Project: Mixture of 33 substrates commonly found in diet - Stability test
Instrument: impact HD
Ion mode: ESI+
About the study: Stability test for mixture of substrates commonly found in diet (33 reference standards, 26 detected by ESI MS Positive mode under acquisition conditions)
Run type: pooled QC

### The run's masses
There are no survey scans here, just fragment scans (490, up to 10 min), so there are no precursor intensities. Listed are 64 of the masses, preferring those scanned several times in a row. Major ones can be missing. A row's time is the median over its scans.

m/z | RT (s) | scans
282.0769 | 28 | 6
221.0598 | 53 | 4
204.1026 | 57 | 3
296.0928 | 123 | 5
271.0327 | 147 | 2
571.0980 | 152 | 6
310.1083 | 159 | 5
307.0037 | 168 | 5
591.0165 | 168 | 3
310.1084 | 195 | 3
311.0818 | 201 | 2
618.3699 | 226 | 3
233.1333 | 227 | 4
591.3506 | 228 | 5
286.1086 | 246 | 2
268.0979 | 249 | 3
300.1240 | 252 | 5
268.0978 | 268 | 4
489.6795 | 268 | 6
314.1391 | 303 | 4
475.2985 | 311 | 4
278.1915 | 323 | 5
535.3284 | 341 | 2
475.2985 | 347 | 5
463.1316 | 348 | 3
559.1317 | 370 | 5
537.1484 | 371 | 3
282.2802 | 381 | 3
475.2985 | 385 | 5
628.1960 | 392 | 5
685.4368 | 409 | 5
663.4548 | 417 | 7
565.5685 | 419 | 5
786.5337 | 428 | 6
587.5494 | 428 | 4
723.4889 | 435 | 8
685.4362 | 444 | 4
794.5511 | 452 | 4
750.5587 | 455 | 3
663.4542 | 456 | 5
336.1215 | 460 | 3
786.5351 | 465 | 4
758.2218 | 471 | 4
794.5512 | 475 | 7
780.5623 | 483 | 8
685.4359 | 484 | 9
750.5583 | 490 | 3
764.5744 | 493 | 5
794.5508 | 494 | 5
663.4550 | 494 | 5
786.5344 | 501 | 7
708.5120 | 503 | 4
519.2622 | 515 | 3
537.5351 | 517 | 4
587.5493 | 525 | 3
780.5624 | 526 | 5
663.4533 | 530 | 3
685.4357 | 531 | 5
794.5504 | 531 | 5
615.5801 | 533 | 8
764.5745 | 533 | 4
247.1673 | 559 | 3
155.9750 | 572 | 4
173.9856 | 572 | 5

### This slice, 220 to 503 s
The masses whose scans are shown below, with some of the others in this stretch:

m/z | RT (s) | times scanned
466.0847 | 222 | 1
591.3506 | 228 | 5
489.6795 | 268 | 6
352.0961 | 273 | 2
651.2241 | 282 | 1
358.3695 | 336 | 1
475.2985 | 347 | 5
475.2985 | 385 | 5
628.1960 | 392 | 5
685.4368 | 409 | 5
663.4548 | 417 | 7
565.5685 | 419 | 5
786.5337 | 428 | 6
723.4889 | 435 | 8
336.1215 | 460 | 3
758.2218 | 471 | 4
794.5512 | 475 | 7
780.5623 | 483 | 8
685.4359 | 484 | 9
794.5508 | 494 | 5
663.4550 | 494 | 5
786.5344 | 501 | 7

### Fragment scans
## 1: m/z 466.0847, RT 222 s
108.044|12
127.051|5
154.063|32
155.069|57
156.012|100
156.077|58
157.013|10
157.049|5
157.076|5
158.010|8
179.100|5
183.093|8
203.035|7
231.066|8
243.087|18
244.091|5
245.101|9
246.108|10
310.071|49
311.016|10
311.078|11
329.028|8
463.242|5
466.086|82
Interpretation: Tentatively COc1cc(NS(=O)(=O)c2ccc(NS(=O)(=O)c3ccc(N)cc3)cc2)nc(OC)n1 (C18H19N5O6S2, [M+H]+). Likely class: Benzene and substituted derivatives.
Assigned peaks: m/z 108.044 C6H6NO+ | m/z 127.051 C5H7N2O2+ | m/z 154.063 C6H8N3O2+ | m/z 155.069 C6H9N3O2+• | m/z 156.012 C6H6NO2S+ | m/z 245.101 C15H17OS+ | m/z 246.108 C13H16N3S+ | m/z 329.028 C12H13N2O5S2+ loss of C6H7N3O | m/z 466.086 C18H20N5O6S2+ precursor
Ranked candidates for C18H19N5O6S2 [M+H]+: COc1cc(NS(=O)(=O)c2ccc(NS(=O)(=O)c3ccc(N)cc3)cc2)nc(OC)n1, p=0.61 | COc1ncnc(NS(=O)(=O)c2ccc(NS(=O)(=O)c3ccc(N)cc3)cc2)c1OC, p=0.08 | something else, p=0.31

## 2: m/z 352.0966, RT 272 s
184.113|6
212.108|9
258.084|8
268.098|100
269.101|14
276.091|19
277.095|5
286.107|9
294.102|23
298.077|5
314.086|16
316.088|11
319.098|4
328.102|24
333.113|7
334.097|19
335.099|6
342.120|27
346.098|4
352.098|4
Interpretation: [M+K]+ of C18H19NO4, probably Coumarin 314, CCOC(=O)c1cc2cc3c4c(c2oc1=O)CCCN4CCC3. Likely class: Coumarins and derivatives.
Assigned peaks: m/z 184.113 C13H14N+ loss of C5H5KO4 | m/z 212.108 C14H14NO+ loss of C4H5KO3 | m/z 268.098 C16H14NO3+ loss of C2H5KO | m/z 276.091 C17H17KO+• | m/z 294.102 C17H19KO2+• | m/z 352.098 C18H19KNO4+ precursor
Ranked candidates for C18H19NO4 [M+K]+: Coumarin 314, CCOC(=O)c1cc2cc3c4c(c2oc1=O)CCCN4CCC3, p=0.86 | something else, p=0.14

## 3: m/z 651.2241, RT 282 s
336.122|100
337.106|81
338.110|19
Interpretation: Candidate ion formulas, none certain: C38H35O10+, score 0.11.

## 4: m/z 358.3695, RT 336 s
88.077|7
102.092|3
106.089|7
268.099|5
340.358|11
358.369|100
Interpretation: Likely formula C22H47NO2 ([M+H]+, ion C22H48NO2+).
Assigned peaks: m/z 88.077 C4H10NO+ | m/z 102.092 C5H12NO+ | m/z 340.358 C22H46NO+ loss of H2O | m/z 358.369 C22H48NO2+ precursor
Ranked candidates for C22H47NO2 [M+H]+: Stearyldiethanolamine, CCCCCCCCCCCCCCCCCCN(CCO)CCO, p=0.49 | something else, p=0.51

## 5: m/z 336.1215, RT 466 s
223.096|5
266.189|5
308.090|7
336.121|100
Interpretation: Tentative composition C18H19NNaO4+.

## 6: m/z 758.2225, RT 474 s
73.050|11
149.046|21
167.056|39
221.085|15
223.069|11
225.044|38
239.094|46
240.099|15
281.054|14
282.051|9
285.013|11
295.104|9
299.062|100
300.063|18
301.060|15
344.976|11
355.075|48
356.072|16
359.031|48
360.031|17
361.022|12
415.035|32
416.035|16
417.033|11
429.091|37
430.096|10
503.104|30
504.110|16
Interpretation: Unassigned.

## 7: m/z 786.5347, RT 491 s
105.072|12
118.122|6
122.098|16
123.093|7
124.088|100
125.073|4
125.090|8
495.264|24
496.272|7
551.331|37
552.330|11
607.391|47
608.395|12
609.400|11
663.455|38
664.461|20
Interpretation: Small ions: 123.093 C7H11N2+, 122.098 C8H12N+, 118.122 C6H16NO+.

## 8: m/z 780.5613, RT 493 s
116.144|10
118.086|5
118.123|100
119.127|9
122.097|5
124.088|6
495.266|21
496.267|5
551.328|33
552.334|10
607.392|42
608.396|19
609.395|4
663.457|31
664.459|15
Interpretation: Small ions: 122.097 C8H12N+, 118.123 C6H16NO+, 116.144 C7H18N+.

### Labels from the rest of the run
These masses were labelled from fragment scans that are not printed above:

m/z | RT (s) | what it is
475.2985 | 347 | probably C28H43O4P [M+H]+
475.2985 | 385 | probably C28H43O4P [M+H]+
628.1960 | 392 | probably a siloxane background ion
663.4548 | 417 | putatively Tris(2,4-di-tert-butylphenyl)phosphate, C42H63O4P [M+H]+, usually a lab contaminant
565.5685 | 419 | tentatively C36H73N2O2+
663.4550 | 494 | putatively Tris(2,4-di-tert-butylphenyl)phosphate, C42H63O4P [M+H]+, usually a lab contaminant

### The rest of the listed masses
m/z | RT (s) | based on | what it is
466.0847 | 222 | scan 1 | tentatively COc1cc(NS(=O)(=O)c2ccc(NS(=O)(=O)c3ccc(N)cc3)cc2)nc(OC)n1, C18H19N5O6S2 [M+H]+, often an added standard
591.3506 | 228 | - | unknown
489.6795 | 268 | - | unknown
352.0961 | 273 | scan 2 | likely Coumarin 314, C18H19NO4 [M+K]+, usually a lab contaminant
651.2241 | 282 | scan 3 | unknown
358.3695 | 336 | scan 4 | probably C22H47NO2 [M+H]+
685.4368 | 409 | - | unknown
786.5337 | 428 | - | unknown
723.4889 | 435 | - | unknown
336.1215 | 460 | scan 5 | tentatively C18H19NNaO4+
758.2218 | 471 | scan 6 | unknown
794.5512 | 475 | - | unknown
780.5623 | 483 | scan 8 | unknown
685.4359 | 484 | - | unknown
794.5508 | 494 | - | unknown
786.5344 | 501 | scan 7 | unknown